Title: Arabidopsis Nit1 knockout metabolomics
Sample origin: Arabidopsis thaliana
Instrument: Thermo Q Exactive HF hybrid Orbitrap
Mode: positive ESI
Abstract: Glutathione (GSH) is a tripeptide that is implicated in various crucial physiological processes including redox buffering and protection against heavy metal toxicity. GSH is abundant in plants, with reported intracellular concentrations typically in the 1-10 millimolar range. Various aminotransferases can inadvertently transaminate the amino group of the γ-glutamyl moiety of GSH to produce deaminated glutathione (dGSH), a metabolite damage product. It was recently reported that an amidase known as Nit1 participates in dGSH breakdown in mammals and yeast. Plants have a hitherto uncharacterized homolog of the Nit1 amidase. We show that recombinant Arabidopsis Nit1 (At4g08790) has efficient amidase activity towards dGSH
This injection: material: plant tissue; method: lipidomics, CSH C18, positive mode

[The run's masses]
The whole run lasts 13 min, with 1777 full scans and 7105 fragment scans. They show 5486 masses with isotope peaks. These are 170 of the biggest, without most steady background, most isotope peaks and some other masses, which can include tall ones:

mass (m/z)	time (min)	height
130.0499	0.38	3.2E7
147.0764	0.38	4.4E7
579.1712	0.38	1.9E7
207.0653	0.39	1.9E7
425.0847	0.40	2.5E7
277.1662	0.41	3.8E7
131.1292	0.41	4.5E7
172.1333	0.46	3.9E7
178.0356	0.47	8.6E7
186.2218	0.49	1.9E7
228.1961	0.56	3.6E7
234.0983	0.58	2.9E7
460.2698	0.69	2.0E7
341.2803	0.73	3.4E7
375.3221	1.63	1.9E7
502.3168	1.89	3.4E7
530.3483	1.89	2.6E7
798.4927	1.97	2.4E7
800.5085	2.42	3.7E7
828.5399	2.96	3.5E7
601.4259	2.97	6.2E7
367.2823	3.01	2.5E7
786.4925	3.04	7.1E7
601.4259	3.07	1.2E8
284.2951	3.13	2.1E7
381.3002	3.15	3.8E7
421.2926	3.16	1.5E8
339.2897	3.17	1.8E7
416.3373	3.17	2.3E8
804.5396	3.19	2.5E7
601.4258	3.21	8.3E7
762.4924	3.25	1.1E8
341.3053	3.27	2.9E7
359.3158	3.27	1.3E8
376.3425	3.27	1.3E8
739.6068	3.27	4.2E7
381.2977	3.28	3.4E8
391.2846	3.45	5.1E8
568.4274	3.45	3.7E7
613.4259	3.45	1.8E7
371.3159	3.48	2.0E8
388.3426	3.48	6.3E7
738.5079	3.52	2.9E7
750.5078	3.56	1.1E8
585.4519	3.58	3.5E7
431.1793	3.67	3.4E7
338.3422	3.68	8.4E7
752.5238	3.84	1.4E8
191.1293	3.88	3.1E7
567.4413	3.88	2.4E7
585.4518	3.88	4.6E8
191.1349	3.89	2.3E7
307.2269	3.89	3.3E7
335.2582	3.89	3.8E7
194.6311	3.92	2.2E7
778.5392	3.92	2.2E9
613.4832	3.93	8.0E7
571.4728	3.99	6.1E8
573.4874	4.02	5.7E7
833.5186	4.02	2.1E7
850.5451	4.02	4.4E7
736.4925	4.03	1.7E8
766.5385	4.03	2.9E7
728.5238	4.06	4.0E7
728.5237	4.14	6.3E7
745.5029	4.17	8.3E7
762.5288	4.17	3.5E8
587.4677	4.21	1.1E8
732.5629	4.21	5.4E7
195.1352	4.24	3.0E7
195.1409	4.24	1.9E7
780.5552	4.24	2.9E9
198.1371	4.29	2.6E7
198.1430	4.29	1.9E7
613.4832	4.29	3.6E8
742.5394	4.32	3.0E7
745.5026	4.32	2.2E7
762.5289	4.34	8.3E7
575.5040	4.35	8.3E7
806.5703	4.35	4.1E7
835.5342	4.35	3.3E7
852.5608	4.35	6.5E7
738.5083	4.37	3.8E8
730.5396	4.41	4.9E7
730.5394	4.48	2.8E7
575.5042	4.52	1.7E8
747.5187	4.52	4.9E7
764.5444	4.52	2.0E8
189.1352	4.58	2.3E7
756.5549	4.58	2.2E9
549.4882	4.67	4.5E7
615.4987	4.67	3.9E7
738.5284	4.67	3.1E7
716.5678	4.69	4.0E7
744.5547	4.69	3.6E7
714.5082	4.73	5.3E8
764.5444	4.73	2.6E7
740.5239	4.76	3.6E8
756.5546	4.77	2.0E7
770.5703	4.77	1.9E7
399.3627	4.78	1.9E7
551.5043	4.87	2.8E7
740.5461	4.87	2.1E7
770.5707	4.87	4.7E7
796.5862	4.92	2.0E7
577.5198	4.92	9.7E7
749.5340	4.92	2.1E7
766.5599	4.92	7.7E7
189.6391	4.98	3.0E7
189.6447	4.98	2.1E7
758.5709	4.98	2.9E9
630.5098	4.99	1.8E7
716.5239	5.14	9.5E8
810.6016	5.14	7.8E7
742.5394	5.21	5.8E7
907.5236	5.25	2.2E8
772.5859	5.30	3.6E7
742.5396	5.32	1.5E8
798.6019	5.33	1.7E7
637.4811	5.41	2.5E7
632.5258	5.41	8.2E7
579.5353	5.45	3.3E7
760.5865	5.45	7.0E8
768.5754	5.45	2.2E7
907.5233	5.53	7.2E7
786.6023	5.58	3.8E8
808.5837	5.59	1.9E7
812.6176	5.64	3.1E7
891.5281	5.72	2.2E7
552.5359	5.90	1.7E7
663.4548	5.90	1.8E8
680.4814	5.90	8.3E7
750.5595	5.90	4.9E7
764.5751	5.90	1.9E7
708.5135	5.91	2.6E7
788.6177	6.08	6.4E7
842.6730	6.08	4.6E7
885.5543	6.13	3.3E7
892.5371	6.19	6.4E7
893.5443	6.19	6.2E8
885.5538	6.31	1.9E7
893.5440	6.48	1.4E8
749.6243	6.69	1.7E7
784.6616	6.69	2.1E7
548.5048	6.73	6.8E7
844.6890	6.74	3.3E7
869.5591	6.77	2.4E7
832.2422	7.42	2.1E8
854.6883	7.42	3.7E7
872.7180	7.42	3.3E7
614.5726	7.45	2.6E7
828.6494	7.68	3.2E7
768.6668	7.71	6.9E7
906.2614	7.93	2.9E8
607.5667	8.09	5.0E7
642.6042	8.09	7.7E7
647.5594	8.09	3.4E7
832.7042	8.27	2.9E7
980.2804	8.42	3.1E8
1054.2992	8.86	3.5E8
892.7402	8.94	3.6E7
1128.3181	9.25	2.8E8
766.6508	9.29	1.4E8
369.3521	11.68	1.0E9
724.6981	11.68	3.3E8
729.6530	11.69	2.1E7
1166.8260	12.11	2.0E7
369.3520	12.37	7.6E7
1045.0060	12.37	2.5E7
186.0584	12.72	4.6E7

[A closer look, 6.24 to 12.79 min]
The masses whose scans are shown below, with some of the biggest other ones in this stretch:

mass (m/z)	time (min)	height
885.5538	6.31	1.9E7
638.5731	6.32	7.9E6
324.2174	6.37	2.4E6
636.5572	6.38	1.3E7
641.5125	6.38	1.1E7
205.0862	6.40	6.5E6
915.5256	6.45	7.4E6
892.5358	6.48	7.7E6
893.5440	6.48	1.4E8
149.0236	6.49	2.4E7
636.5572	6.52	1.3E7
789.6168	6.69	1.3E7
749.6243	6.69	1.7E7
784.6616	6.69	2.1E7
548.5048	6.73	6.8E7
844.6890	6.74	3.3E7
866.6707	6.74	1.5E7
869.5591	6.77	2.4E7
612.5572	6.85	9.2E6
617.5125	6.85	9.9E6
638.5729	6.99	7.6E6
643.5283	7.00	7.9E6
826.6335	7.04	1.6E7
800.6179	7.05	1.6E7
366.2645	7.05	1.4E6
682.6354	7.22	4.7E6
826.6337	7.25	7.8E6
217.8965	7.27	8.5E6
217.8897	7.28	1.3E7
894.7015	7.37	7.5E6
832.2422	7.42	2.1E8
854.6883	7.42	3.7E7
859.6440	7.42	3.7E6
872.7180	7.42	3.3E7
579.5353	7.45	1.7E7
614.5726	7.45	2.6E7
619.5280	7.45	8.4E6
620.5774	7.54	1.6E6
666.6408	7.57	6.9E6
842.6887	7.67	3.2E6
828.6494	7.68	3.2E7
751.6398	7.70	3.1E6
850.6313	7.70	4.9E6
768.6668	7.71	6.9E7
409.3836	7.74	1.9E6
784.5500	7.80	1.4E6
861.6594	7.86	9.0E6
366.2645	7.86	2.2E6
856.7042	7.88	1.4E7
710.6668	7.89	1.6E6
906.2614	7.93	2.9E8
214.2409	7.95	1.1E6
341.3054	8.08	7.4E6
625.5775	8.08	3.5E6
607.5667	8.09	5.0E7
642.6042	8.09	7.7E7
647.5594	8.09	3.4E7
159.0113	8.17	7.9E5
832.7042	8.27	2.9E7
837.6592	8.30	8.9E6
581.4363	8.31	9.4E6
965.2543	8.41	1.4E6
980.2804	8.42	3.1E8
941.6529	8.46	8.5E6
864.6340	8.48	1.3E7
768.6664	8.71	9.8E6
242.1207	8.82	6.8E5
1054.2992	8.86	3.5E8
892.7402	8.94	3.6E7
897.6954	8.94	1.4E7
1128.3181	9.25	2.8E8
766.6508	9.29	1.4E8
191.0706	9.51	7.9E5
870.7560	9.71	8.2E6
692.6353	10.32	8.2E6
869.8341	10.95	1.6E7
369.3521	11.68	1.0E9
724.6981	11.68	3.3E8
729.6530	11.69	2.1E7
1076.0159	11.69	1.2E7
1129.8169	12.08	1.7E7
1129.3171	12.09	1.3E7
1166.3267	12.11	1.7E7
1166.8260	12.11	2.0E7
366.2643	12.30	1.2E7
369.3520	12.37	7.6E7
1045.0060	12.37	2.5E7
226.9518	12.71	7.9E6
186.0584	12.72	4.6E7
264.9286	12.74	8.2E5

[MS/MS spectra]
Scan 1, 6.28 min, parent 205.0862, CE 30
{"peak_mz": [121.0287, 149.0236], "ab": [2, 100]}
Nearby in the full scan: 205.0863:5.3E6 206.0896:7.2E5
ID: The ion is C12H13O3+. May be an in-source fragment.
Assigned peaks:
  149.0236 C8H5O3+

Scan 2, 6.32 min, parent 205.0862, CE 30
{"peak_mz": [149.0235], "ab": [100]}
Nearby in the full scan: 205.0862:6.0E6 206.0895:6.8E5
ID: The ion is C12H13O3+. May be an in-source fragment.
Assigned peaks:
  149.0235 C8H5O3+

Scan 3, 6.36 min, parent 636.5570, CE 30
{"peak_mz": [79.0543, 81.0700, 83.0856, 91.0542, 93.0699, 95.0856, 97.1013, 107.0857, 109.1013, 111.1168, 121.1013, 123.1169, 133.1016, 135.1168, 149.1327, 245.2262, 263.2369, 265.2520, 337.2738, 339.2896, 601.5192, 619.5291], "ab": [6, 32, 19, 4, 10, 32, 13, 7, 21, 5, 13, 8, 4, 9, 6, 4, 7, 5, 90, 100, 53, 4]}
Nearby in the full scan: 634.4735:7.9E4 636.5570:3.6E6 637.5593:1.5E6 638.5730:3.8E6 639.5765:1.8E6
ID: diacylglycerol; DG 18:1_18:2; C39H70O5; [M+NH4]+.
Assigned peaks:
  79.0543 C6H7+
  81.0700 C6H9+
  83.0856 C6H11+
  93.0699 C7H9+
  95.0856 C7H11+
  97.1013 C7H13+
  107.0857 C8H11+
  109.1013 C8H13+
  111.1168 C8H15+
  121.1013 C9H13+
  123.1169 C9H15+
  133.1016 C10H13+
  135.1168 C10H15+
  149.1327 C11H17+
  263.2369 C18H31O+
  265.2520 C18H33O+
  337.2738 C21H37O3+
  339.2896 C21H39O3+
  601.5192 C39H69O4+
  619.5291 C39H71O5+

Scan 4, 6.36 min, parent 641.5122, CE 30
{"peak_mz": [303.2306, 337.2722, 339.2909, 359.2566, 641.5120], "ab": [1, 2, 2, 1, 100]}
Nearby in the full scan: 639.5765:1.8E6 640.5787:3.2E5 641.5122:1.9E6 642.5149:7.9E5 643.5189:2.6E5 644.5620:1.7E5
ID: Elutes with scan 3, and the two masses fit one molecule, C39H70O5, as [M+NH4]+ there and [M+Na]+ here. That would make the ion C39H70NaO5+.
Assigned peaks:
  303.2306 C18H32NaO2+
  337.2722 C19H38NaO3+
  359.2566 C21H36NaO3+
  641.5120 C39H70NaO5+ precursor

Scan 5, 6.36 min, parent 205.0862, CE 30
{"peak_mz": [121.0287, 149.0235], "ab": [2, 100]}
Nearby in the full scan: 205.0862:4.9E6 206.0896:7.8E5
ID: The ion is C12H13O3+. May be an in-source fragment.
Assigned peaks:
  149.0235 C8H5O3+

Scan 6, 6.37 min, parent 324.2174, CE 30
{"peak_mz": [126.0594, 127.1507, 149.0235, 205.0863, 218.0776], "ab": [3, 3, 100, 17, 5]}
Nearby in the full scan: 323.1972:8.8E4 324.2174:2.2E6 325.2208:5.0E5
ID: The ion is C18H30NO4+. Class: Benzene and substituted derivatives.
Assigned peaks:
  149.0235 C8H5O3+
Chance of each structure for C18H26O4 [M+NH4]+:
  Dipentyl phthalate, CCCCCOC(=O)c1ccccc1C(=O)OCCCCC (0.10)
  something else (0.90)

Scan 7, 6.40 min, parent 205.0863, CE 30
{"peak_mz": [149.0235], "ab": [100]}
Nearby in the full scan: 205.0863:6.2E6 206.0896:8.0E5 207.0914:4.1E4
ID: The ion is C12H13O3+. May be an in-source fragment.
Assigned peaks:
  149.0235 C8H5O3+

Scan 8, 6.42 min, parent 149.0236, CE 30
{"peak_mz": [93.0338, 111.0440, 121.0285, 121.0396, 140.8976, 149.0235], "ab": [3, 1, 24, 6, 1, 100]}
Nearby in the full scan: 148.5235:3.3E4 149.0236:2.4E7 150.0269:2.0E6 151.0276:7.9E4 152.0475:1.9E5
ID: The ion is C8H5O3+.
Assigned peaks:
  93.0338 C6H5O+
  121.0285 C7H5O2+
  149.0235 C8H5O3+ precursor

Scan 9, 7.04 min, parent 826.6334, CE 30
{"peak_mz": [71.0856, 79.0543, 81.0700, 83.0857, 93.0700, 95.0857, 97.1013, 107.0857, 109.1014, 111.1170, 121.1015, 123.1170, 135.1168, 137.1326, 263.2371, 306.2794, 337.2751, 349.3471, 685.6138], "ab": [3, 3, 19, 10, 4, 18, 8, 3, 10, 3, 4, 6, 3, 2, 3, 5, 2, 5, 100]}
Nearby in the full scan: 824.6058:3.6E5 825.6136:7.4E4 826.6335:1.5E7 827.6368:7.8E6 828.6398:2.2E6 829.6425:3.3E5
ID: phosphatidylethanolamine; PE 42:3; C47H88NO8P; [M+H]+. Sum composition; the individual chains are not resolved.
Assigned peaks:
  81.0700 C6H9+
  83.0857 C6H11+
  93.0700 C7H9+
  95.0857 C7H11+
  97.1013 C7H13+
  109.1014 C8H13+
  123.1170 C9H15+
  306.2794 C20H36NO+
  349.3471 C24H45O+
  685.6138 C45H81O4+

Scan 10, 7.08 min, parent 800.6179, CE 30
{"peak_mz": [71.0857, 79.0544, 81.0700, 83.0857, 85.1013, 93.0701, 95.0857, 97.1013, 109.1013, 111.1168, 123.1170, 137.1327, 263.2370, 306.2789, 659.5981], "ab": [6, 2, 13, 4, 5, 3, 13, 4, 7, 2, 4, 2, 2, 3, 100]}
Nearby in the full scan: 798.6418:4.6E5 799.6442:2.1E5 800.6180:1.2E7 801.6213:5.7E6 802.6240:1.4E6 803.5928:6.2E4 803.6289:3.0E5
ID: PE 40:2, C45H86NO8P, [M+H]+; phosphatidylethanolamine by its class-specific fragments.
Assigned peaks:
  71.0857 C5H11+
  81.0700 C6H9+
  83.0857 C6H11+
  85.1013 C6H13+
  95.0857 C7H11+
  97.1013 C7H13+
  109.1013 C8H13+
  123.1170 C9H15+
  659.5981 C43H79O4+

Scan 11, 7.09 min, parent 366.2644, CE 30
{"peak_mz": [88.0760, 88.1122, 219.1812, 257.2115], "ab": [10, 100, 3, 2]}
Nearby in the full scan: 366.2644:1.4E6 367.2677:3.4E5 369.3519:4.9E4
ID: Best ion formula, uncertain: C21H36NO4+.
Assigned peaks:
  88.0760 C4H10NO+
  88.1122 C5H14N+

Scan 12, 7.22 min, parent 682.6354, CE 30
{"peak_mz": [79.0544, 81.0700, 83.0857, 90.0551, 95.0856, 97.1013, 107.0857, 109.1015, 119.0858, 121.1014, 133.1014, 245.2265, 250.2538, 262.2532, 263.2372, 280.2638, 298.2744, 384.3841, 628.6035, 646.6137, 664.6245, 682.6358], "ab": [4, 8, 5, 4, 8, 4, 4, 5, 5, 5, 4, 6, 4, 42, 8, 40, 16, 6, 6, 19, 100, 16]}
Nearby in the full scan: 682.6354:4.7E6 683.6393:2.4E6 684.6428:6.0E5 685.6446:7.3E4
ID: Ion C42H84NO5+, likely [M+H]+ of C42H83NO5; structure open.
Assigned peaks:
  81.0700 C6H9+
  83.0857 C6H11+
  95.0856 C7H11+
  97.1013 C7H13+
  109.1015 C8H13+
  119.0858 C9H11+
  121.1014 C9H13+
  133.1014 C10H13+
  245.2265 C18H29+
  250.2538 C17H32N+
  262.2532 C18H32N+
  263.2372 C18H31O+
  280.2638 C18H34NO+
  298.2744 C18H36NO2+
  384.3841 C24H50NO2+
  628.6035 C42H78NO2+
  646.6137 C42H80NO3+
  664.6245 C42H82NO4+
  682.6358 C42H84NO5+ precursor

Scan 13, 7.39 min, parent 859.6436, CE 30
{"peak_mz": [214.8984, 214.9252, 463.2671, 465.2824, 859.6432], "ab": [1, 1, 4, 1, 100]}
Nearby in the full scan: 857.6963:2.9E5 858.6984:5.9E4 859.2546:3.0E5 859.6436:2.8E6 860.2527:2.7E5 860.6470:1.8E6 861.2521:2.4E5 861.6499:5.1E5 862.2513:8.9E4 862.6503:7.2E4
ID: Likely CCC=CCC=CCC=CCCCCCCCC(=O)OCC1OC(OC2CCC3(C)C(=CCC4C3CCC3(C)C(C(C)CCC(CC)C(C)C)CCC43)C2)C(O)C(O)C1O or a close isomer (C53H88O7, [M+Na]+). Another ion of the same compound would help confirm this.
Assigned peaks:
  463.2671 C24H40NaO7+
  465.2824 C24H42NaO7+
  859.6432 C53H88NaO7+ precursor

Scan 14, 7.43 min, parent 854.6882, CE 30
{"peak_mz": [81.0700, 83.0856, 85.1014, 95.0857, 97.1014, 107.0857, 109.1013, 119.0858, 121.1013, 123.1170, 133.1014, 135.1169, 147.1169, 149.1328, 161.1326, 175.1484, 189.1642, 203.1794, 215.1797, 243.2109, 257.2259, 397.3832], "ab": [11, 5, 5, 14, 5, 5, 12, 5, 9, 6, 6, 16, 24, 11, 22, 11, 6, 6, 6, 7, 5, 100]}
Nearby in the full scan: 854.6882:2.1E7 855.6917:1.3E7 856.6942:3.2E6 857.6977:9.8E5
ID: Appears at about the same time as scan 13, and together they fit one molecule, C53H88O7, as [M+Na]+ there and [M+NH4]+ here. So this ion is probably C53H92NO7+.
Assigned peaks:
  107.0857 C8H11+
  109.1013 C8H13+
  121.1013 C9H13+
  135.1169 C10H15+
  147.1169 C11H15+
  149.1328 C11H17+
  161.1326 C12H17+
  175.1484 C13H19+
  189.1642 C14H21+
  203.1794 C15H23+
  215.1797 C16H23+
  243.2109 C18H27+
  257.2259 C19H29+
  397.3832 C29H49+

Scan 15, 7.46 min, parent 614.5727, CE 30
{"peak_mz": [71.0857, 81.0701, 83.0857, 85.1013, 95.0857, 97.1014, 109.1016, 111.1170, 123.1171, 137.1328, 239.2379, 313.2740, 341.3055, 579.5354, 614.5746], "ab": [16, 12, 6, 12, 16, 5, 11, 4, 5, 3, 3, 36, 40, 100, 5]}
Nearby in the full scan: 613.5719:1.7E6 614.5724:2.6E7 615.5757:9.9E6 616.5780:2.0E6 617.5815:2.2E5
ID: diacylglycerol; DG 16:0_18:0; C37H72O5; [M+NH4]+.
Assigned peaks:
  71.0857 C5H11+
  81.0701 C6H9+
  83.0857 C6H11+
  85.1013 C6H13+
  95.0857 C7H11+
  97.1014 C7H13+
  109.1016 C8H13+
  123.1171 C9H15+
  313.2740 C19H37O3+
  341.3055 C21H41O3+
  579.5354 C37H71O4+
  614.5746 C37H76NO5+ precursor

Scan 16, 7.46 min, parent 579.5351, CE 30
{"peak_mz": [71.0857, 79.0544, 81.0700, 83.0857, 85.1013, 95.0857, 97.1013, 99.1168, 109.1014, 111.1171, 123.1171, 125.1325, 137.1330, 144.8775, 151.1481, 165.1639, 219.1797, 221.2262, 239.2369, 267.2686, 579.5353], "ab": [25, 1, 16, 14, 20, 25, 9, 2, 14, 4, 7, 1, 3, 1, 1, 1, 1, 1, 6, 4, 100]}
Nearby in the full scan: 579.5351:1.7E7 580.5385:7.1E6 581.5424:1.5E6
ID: Comes out with scan 15, and the two masses fit one molecule, C37H72O5, as [M+NH4]+ there and [M+H-H2O]+ here. The ion is then C37H71O4+.
Assigned peaks:
  71.0857 C5H11+
  81.0700 C6H9+
  83.0857 C6H11+
  85.1013 C6H13+
  95.0857 C7H11+
  97.1013 C7H13+
  99.1168 C7H15+
  109.1014 C8H13+
  111.1171 C8H15+
  123.1171 C9H15+
  125.1325 C9H17+
  137.1330 C10H17+
  165.1639 C12H21+
  239.2369 C16H31O+
  267.2686 C18H35O+
  579.5353 C37H71O4+ precursor

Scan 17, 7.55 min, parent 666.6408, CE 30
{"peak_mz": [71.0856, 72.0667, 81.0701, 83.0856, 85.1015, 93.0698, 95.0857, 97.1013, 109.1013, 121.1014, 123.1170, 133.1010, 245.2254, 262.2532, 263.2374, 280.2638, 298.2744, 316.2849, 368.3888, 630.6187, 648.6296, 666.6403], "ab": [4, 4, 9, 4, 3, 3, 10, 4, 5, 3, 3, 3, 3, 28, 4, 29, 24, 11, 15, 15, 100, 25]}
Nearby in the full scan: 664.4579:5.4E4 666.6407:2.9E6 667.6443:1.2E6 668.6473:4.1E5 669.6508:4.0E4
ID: A weak lead: Cer 42:1;O3, C42H83NO4, [M+H]+.
Assigned peaks:
  71.0856 C5H11+
  81.0701 C6H9+
  95.0857 C7H11+
  97.1013 C7H13+
  109.1013 C8H13+
  262.2532 C18H32N+
  263.2374 C18H31O+
  280.2638 C18H34NO+
  298.2744 C18H36NO2+
  316.2849 C18H38NO3+
  368.3888 C24H50NO+
  630.6187 C42H80NO2+
  648.6296 C42H82NO3+
  666.6403 C42H84NO4+ precursor

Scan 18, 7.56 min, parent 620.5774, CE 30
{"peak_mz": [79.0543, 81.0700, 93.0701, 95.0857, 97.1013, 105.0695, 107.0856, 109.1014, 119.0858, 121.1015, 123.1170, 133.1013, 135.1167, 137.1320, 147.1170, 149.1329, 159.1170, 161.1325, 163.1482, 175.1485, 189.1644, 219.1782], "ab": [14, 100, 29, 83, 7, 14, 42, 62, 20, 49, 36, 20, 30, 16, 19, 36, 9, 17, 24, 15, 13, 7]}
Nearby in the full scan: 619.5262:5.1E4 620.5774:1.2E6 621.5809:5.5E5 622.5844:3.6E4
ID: Best ion formula, uncertain: C43H74NO+.
Assigned peaks:
  79.0543 C6H7+
  81.0700 C6H9+
  93.0701 C7H9+
  95.0857 C7H11+
  97.1013 C7H13+
  105.0695 C8H9+
  107.0856 C8H11+
  109.1014 C8H13+
  119.0858 C9H11+
  121.1015 C9H13+
  123.1170 C9H15+
  133.1013 C10H13+
  135.1167 C10H15+
  137.1320 C10H17+
  147.1170 C11H15+
  149.1329 C11H17+
  159.1170 C12H15+
  161.1325 C12H17+
  163.1482 C12H19+
  175.1485 C13H19+
  189.1644 C14H21+

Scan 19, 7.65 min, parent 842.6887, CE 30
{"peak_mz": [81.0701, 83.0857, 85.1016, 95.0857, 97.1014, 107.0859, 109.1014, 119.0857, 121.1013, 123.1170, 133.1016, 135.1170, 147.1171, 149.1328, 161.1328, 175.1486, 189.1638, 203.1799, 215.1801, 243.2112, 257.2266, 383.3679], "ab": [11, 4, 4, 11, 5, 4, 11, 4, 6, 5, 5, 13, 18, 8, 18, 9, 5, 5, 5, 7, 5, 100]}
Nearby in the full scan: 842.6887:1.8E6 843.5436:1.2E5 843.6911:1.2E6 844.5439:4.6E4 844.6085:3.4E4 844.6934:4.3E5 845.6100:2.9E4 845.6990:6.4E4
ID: Ion C52H92NO7+, likely [M+NH4]+ of C52H88O7; structure open.
Assigned peaks:
  81.0701 C6H9+
  95.0857 C7H11+
  97.1014 C7H13+
  109.1014 C8H13+
  121.1013 C9H13+
  123.1170 C9H15+
  133.1016 C10H13+
  135.1170 C10H15+
  147.1171 C11H15+
  149.1328 C11H17+
  161.1328 C12H17+
  175.1486 C13H19+
  189.1638 C14H21+
  203.1799 C15H23+
  215.1801 C16H23+
  243.2112 C18H27+
  257.2266 C19H29+
  383.3679 C28H47+
Chance of each structure for C52H88O7 [M+NH4]+:
  CCC=CCC=CCC=CCCCCCCCC(=O)OCC1OC(OC2CCC3(C)C(CCC4C3CCC3(C)C(C(C)CCC(C)C(C)C)CCC43)C2)C(O)C(O)C1O (in silico) (0.10)
  CCCCC=CCC=CCCCCCCCC(=O)OCC1OC(OC2CCC3(C)C(=CCC4C3CCC3(C)C(C(C)CCC(CC)C(C)C)CCC43)C2)C(O)C(O)C1O (0.09)
  CCCCCCC=CCC=CCCCCCCCC(=O)OCC1OC(OC2CCC3(C)C(=CCC4C3CCC3(C)C(C(C)CCCC(C)C)CCC43)C2)C(O)C(O)C1O (0.06)
  something else (0.75)

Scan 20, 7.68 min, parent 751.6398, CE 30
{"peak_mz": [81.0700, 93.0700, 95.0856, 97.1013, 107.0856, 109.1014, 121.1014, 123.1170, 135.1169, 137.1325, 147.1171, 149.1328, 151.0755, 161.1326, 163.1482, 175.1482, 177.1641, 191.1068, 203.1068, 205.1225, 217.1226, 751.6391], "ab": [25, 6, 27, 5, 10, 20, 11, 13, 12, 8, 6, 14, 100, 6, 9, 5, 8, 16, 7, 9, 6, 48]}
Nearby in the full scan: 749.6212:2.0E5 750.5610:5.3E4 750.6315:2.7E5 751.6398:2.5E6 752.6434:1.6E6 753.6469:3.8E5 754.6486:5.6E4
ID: Best ion formula, uncertain: C53H83O2+.
Assigned peaks:
  81.0700 C6H9+
  93.0700 C7H9+
  95.0856 C7H11+
  97.1013 C7H13+
  107.0856 C8H11+
  109.1014 C8H13+
  121.1014 C9H13+
  123.1170 C9H15+
  135.1169 C10H15+
  137.1325 C10H17+
  147.1171 C11H15+
  149.1328 C11H17+
  151.0755 C9H11O2+
  161.1326 C12H17+
  163.1482 C12H19+
  175.1482 C13H19+
  177.1641 C13H21+
  191.1068 C12H15O2+
  203.1068 C13H15O2+
  205.1225 C13H17O2+
  217.1226 C14H17O2+
  751.6391 C53H83O2+ precursor
Chance of each structure for C53H82O2 [M+H]+:
  plastochromanol 8, CC(C)=CCCC(C)=CCCC(C)=CCCC(C)=CCCC(C)=CCCC(C)=CCCC(C)=CCCC(C)=CCCC1(C)CCc2cc(O)c(C)c(C)c2O1 (0.08)
  plastoquinol-9, CC(C)=CCCC(C)=CCCC(C)=CCCC(C)=CCCC(C)=CCCC(C)=CCCC(C)=CCCC(C)=CCCC(C)=CCc1cc(O)c(C)c(C)c1O (0.08)
  something else (0.84)

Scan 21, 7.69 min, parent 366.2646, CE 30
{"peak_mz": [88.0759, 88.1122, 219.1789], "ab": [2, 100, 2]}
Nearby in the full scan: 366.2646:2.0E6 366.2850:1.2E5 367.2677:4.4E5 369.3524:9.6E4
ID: Best ion formula, uncertain: C21H36NO4+.
Assigned peaks:
  88.1122 C5H14N+

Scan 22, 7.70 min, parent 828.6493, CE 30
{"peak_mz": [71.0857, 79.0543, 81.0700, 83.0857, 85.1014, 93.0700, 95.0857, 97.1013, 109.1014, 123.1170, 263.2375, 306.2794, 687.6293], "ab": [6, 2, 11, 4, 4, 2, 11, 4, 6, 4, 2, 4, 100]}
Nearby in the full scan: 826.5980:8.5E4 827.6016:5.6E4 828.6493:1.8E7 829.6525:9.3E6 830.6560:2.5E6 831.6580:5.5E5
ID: phosphatidylethanolamine; PE 42:2; C47H90NO8P; [M+H]+.
Assigned peaks:
  71.0857 C5H11+
  81.0700 C6H9+
  83.0857 C6H11+
  85.1014 C6H13+
  95.0857 C7H11+
  109.1014 C8H13+
  687.6293 C45H83O4+

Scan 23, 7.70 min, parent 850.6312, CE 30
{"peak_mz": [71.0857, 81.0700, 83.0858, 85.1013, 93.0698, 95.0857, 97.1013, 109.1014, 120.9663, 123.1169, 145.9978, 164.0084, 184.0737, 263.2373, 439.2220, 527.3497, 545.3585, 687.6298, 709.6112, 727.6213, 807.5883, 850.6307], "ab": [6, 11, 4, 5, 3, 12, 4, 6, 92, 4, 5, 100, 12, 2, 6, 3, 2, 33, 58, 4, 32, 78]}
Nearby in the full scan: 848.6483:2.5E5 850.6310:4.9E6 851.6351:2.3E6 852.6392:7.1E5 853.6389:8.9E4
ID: Elutes with scan 22, and together they fit one molecule, C47H90NO8P, as [M+H]+ there and [M+Na]+ here. The ion is then C47H90NNaO8P+.
Assigned peaks:
  71.0857 C5H11+
  81.0700 C6H9+
  83.0858 C6H11+
  85.1013 C6H13+
  95.0857 C7H11+
  97.1013 C7H13+
  109.1014 C8H13+
  145.9978 C2H6NNaO3P+
  164.0084 C2H8NNaO4P+
  439.2220 C21H37NaO6P+
  687.6298 C45H83O4+
  709.6112 C45H82NaO4+
  807.5883 C45H85NaO8P+
  850.6307 C47H90NNaO8P+ precursor

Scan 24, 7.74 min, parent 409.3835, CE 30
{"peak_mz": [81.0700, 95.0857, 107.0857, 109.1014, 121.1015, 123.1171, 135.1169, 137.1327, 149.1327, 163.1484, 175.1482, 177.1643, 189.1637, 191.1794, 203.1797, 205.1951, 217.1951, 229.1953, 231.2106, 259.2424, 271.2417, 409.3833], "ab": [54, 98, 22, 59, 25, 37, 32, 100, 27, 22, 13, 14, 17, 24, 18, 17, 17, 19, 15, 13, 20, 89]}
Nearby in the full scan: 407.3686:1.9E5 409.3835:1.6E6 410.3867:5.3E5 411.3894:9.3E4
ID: The ion is C30H49+.
Assigned peaks:
  81.0700 C6H9+
  95.0857 C7H11+
  107.0857 C8H11+
  109.1014 C8H13+
  121.1015 C9H13+
  123.1171 C9H15+
  135.1169 C10H15+
  137.1327 C10H17+
  149.1327 C11H17+
  163.1484 C12H19+
  175.1482 C13H19+
  177.1643 C13H21+
  189.1637 C14H21+
  191.1794 C14H23+
  203.1797 C15H23+
  205.1951 C15H25+
  217.1951 C16H25+
  229.1953 C17H25+
  231.2106 C17H27+
  259.2424 C19H31+
  271.2417 C20H31+
  409.3833 C30H49+ precursor

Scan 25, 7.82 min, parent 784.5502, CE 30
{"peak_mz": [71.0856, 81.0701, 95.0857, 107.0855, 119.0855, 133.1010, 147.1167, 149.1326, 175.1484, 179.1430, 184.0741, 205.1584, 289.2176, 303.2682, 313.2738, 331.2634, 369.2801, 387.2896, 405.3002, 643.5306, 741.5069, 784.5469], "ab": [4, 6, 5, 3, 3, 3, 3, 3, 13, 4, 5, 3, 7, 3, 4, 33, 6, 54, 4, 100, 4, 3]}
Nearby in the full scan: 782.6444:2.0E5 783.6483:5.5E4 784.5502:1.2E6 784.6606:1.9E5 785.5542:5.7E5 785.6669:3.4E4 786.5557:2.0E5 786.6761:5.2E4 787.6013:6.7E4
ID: The ion is C43H79NO9P+. Class: Glycerophospholipids.
Assigned peaks:
  81.0701 C6H9+
  95.0857 C7H11+
  175.1484 C13H19+
  184.0741 C5H15NO4P+
  289.2176 C19H29O2+
  331.2634 C22H35O2+
  369.2801 C25H37O2+
  387.2896 C25H39O3+
  643.5306 C41H71O5+
  741.5069 C41H74O9P+
  784.5469 C43H79NO9P+ precursor

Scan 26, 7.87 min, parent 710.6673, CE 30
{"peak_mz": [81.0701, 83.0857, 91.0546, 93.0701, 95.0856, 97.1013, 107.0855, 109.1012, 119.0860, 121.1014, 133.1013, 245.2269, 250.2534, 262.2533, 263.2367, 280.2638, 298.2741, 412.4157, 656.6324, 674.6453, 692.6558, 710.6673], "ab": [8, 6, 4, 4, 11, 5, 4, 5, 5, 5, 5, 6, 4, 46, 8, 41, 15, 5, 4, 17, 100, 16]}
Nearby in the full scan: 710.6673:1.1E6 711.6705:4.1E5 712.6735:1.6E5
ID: Ion C44H88NO5+, likely [M+H]+ of C44H87NO5; structure open.
Assigned peaks:
  81.0701 C6H9+
  83.0857 C6H11+
  91.0546 C7H7+
  93.0701 C7H9+
  95.0856 C7H11+
  97.1013 C7H13+
  109.1012 C8H13+
  119.0860 C9H11+
  121.1014 C9H13+
  133.1013 C10H13+
  245.2269 C18H29+
  262.2533 C18H32N+
  263.2367 C18H31O+
  280.2638 C18H34NO+
  298.2741 C18H36NO2+
  412.4157 C26H54NO2+
  674.6453 C44H84NO3+
  692.6558 C44H86NO4+
  710.6673 C44H88NO5+ precursor

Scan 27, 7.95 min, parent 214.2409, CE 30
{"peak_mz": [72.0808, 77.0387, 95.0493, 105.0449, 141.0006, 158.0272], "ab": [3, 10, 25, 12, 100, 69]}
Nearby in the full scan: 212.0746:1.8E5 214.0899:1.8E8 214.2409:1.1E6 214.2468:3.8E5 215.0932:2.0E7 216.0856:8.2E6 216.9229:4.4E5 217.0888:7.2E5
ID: No confident match or formula. The spectrum may be mixed.

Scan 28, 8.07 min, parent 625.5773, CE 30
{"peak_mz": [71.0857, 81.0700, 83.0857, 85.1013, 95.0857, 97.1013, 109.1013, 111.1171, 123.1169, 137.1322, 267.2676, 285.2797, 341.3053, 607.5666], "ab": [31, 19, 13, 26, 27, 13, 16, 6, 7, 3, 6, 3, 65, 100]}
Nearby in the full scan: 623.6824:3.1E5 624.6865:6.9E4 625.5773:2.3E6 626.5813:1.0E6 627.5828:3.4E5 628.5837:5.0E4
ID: C39H76O5, [M+H]+: DG 18:0_18:0 or an isomer (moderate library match).
Assigned peaks:
  71.0857 C5H11+
  81.0700 C6H9+
  83.0857 C6H11+
  85.1013 C6H13+
  95.0857 C7H11+
  97.1013 C7H13+
  109.1013 C8H13+
  111.1171 C8H15+
  123.1169 C9H15+
  137.1322 C10H17+
  267.2676 C18H35O+
  607.5666 C39H75O4+

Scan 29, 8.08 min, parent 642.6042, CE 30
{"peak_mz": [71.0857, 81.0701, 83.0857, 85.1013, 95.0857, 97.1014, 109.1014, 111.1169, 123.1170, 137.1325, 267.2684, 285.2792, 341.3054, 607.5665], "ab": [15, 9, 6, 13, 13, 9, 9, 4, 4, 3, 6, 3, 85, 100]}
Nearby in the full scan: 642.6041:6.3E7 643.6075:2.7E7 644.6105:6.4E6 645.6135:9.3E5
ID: Appears at about the same time as scan 28, and the two masses fit one molecule, C39H76O5, as [M+H]+ there and [M+NH4]+ here. [M+NH4]+ of DG 18:0_18:0, C39H76O5 (rule-based lipid annotation). Branching and the place of the chain on the backbone are not determined.
Assigned peaks:
  71.0857 C5H11+
  81.0701 C6H9+
  83.0857 C6H11+
  85.1013 C6H13+
  95.0857 C7H11+
  97.1014 C7H13+
  109.1014 C8H13+
  123.1170 C9H15+
  267.2684 C18H35O+
  341.3054 C21H41O3+
  607.5665 C39H75O4+

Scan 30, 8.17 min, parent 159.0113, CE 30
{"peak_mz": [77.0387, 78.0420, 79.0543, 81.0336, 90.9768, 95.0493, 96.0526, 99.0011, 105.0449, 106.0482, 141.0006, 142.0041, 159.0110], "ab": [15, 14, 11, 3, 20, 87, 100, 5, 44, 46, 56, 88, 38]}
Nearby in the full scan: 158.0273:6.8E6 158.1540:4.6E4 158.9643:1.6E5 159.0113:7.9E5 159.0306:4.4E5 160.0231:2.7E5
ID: The ion is C6H7O3S+. Some main peaks are unassigned, so the spectrum may be mixed.

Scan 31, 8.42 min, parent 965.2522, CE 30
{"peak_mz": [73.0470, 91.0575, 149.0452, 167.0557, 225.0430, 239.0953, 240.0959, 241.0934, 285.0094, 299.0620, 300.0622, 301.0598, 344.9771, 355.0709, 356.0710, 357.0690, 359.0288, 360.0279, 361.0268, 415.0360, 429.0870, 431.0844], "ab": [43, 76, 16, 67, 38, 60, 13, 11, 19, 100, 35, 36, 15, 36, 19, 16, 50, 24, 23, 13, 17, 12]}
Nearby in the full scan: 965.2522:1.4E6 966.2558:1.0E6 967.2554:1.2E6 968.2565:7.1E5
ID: Reads as siloxane background ion.

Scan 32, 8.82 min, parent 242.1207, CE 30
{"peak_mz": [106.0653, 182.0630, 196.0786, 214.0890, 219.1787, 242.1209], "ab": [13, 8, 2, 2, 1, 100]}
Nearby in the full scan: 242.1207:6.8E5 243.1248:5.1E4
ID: Mass differences fit C2H4 to 214.0890, C2H6O to 196.0786. Low-mass fragments fit 106.0653 C7H8N+.

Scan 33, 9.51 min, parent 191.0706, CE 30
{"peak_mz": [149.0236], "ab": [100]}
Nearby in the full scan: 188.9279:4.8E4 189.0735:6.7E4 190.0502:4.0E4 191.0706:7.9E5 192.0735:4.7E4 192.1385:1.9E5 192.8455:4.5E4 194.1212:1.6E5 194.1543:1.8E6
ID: The ion is C11H11O3+. This scan alone may not settle the call.
Assigned peaks:
  149.0236 C8H5O3+
Chance of each structure for C11H12O4 [M+H-H2O]+:
  2-propoxycarbonylbenzoic acid, CCCOC(=O)c1ccccc1C(=O)O (0.24)
  something else (0.76)

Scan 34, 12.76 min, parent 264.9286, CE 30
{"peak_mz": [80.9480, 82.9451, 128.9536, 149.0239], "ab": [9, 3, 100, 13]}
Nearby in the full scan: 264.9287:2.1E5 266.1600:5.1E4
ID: Reads as inorganic or metal-containing ion.

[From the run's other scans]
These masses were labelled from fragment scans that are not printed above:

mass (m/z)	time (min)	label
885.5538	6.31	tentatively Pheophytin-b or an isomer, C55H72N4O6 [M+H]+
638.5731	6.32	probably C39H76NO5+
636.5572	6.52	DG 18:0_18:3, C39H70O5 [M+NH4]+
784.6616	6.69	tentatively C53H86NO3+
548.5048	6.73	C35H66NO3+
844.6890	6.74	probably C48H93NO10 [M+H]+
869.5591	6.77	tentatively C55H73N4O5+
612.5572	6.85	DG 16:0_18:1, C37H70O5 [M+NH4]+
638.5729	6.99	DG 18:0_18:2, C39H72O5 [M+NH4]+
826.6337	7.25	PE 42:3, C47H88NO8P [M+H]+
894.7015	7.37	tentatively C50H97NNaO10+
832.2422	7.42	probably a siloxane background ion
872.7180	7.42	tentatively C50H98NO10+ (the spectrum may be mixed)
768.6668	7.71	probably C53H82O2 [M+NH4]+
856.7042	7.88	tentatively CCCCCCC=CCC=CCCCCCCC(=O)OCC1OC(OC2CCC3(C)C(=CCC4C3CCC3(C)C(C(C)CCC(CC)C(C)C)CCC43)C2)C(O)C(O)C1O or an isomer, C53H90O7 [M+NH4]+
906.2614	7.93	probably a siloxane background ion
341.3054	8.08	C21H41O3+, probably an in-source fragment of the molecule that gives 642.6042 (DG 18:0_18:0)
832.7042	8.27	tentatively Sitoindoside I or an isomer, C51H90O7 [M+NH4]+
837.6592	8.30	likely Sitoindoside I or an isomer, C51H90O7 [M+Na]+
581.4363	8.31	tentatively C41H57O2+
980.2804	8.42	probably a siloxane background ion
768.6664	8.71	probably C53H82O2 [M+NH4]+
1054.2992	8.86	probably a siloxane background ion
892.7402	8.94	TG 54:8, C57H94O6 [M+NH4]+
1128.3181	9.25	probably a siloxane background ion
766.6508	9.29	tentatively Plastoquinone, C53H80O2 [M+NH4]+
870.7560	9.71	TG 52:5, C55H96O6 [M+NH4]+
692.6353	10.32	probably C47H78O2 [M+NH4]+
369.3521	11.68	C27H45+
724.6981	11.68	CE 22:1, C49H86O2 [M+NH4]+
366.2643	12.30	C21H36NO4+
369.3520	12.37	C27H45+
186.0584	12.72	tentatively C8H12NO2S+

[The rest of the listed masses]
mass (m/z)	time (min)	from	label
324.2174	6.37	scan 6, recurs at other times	C18H30NO4+ (perhaps background, or a peak's tail)
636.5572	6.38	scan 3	DG 18:1_18:2, C39H70O5 [M+NH4]+
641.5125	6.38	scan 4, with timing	probably [M+Na]+ of the molecule that gives 636.5572 (DG 18:1_18:2)
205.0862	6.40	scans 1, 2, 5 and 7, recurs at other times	C12H13O3+ (perhaps background, or a peak's tail)
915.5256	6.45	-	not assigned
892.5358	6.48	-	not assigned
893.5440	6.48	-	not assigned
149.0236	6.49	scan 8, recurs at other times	C8H5O3+ (perhaps background, or a peak's tail)
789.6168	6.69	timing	probably [M+Na]+ of the molecule that gives 784.6616 (tentatively C53H82O3)
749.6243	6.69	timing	probably [M+H-H2O]+ of the molecule that gives 784.6616 (tentatively C53H82O3)
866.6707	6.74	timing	probably [M+Na]+ of the molecule that gives 844.6890 (C48H93NO10)
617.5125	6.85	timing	probably [M+Na]+ of the molecule that gives 612.5572 (DG 16:0_18:1)
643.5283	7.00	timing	probably [M+Na]+ of the molecule that gives 638.5729 (DG 18:0_18:2)
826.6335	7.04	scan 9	PE 42:3, C47H88NO8P [M+H]+
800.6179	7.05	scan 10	PE 40:2, C45H86NO8P [M+H]+
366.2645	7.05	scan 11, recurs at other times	tentatively C21H36NO4+ (perhaps background, or a peak's tail)
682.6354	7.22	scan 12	probably C42H83NO5 [M+H]+
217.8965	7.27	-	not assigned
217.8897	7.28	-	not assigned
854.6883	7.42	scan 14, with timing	probably [M+NH4]+ of the molecule that gives 859.6440 (C53H88O7)
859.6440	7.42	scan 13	likely CCC=CCC=CCC=CCCCCCCCC(=O)OCC1OC(OC2CCC3(C)C(=CCC4C3CCC3(C)C(C(C)CCC(CC)C(C)C)CCC43)C2)C(O)C(O)C1O or an isomer, C53H88O7 [M+Na]+
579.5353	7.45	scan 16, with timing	probably [M+H-H2O]+ of the molecule that gives 614.5726 (DG 16:0_18:0)
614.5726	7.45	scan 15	DG 16:0_18:0, C37H72O5 [M+NH4]+
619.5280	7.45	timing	probably [M+Na]+ of the molecule that gives 614.5726 (DG 16:0_18:0)
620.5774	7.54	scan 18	tentatively C43H74NO+
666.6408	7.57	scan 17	tentatively Cer 42:1;O3, C42H83NO4 [M+H]+
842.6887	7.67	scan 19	probably C52H88O7 [M+NH4]+
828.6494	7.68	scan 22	PE 42:2, C47H90NO8P [M+H]+
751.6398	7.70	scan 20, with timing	probably [M+H]+ of the molecule that gives 768.6668 (C53H82O2)
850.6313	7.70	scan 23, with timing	probably [M+Na]+ of the molecule that gives 828.6494 (PE 42:2)
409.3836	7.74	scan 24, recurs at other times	C30H49+ (perhaps background, or a peak's tail)
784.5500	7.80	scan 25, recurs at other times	C43H79NO9P+ (perhaps background, or a peak's tail)
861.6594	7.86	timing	probably [M+Na]+ of the molecule that gives 856.7042 (C53H90O7)
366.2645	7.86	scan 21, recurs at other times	tentatively C21H36NO4+ (perhaps background, or a peak's tail)
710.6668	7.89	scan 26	probably C44H87NO5 [M+H]+
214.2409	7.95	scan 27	not assigned
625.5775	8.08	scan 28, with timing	probably [M+H]+ of the molecule that gives 642.6042 (DG 18:0_18:0)
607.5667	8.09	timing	probably [M+H-H2O]+ of the molecule that gives 642.6042 (DG 18:0_18:0)
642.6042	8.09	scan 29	DG 18:0_18:0, C39H76O5 [M+NH4]+
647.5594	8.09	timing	probably [M+Na]+ of the molecule that gives 642.6042 (DG 18:0_18:0)
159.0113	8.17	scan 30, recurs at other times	probably C6H7O3S+ (the spectrum may be mixed) (perhaps background, or a peak's tail)
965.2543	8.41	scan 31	probably a siloxane background ion
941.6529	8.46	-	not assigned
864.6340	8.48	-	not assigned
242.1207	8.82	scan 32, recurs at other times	not assigned (perhaps background, or a peak's tail)
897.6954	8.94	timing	probably [M+Na]+ of the molecule that gives 892.7402 (TG 54:8)
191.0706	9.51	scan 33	probably C11H11O3+
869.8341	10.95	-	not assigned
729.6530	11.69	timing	probably [M+Na]+ of the molecule that gives 724.6981 (CE 22:1)
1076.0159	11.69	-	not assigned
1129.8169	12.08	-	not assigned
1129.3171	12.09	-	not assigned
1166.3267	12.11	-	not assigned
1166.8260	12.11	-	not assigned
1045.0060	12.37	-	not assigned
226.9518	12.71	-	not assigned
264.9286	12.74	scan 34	probably an inorganic or metal-containing ion

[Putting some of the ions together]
- At 6.38 min, 2 masses probably come from one molecule, DG 18:1_18:2 (C39H70O5): 636.5572 [M+NH4]+ and 641.5125 [M+Na]+.
- At 6.69 min, 3 masses probably come from one molecule, C53H82O3: 784.6616 [M+NH4]+, 789.6168 [M+Na]+ and 749.6243 [M+H-H2O]+.
- At 6.74 min, 2 masses probably come from one molecule, C48H93NO10: 844.6890 [M+H]+ and 866.6707 [M+Na]+.
- At 6.85 min, 2 masses probably come from one molecule, DG 16:0_18:1 (C37H70O5): 612.5572 [M+NH4]+ and 617.5125 [M+Na]+.
- At 6.99 min, 2 masses probably come from one molecule, DG 18:0_18:2 (C39H72O5): 638.5729 [M+NH4]+ and 643.5283 [M+Na]+.
- At 7.42 min, 2 masses probably come from one molecule, likely CCC=CCC=CCC=CCCCCCCCC(=O)OCC1OC(OC2CCC3(C)C(=CCC4C3CCC3(C)C(C(C)CCC(CC)C(C)C)CCC43)C2)C(O)C(O)C1O or an isomer (C53H88O7): 859.6440 [M+Na]+ and 854.6883 [M+NH4]+.
- At 7.45 min, 3 masses probably come from one molecule, DG 16:0_18:0 (C37H72O5): 614.5726 [M+NH4]+, 619.5280 [M+Na]+ and 579.5353 [M+H-H2O]+.
- At 7.68 min, 2 masses probably come from one molecule, PE 42:2 (C47H90NO8P): 828.6494 [M+H]+ and 850.6313 [M+Na]+.
- At 7.71 min, 2 masses probably come from one molecule, C53H82O2: 768.6668 [M+NH4]+ and 751.6398 [M+H]+.
- At 7.88 min, 2 masses probably come from one molecule, tentatively CCCCCCC=CCC=CCCCCCCC(=O)OCC1OC(OC2CCC3(C)C(=CCC4C3CCC3(C)C(C(C)CCC(CC)C(C)C)CCC43)C2)C(O)C(O)C1O or an isomer (C53H90O7): 856.7042 [M+NH4]+ and 861.6594 [M+Na]+.
- At 8.09 min, 5 masses probably come from one molecule, DG 18:0_18:0 (C39H76O5): 642.6042 [M+NH4]+, 625.5775 [M+H]+, 647.5594 [M+Na]+, 607.5667 [M+H-H2O]+ and 341.3054 fragment.
- At 8.94 min, 2 masses probably come from one molecule, TG 54:8 (C57H94O6): 892.7402 [M+NH4]+ and 897.6954 [M+Na]+.
- At 11.68 min, 2 masses probably come from one molecule, CE 22:1 (C49H86O2): 724.6981 [M+NH4]+ and 729.6530 [M+Na]+.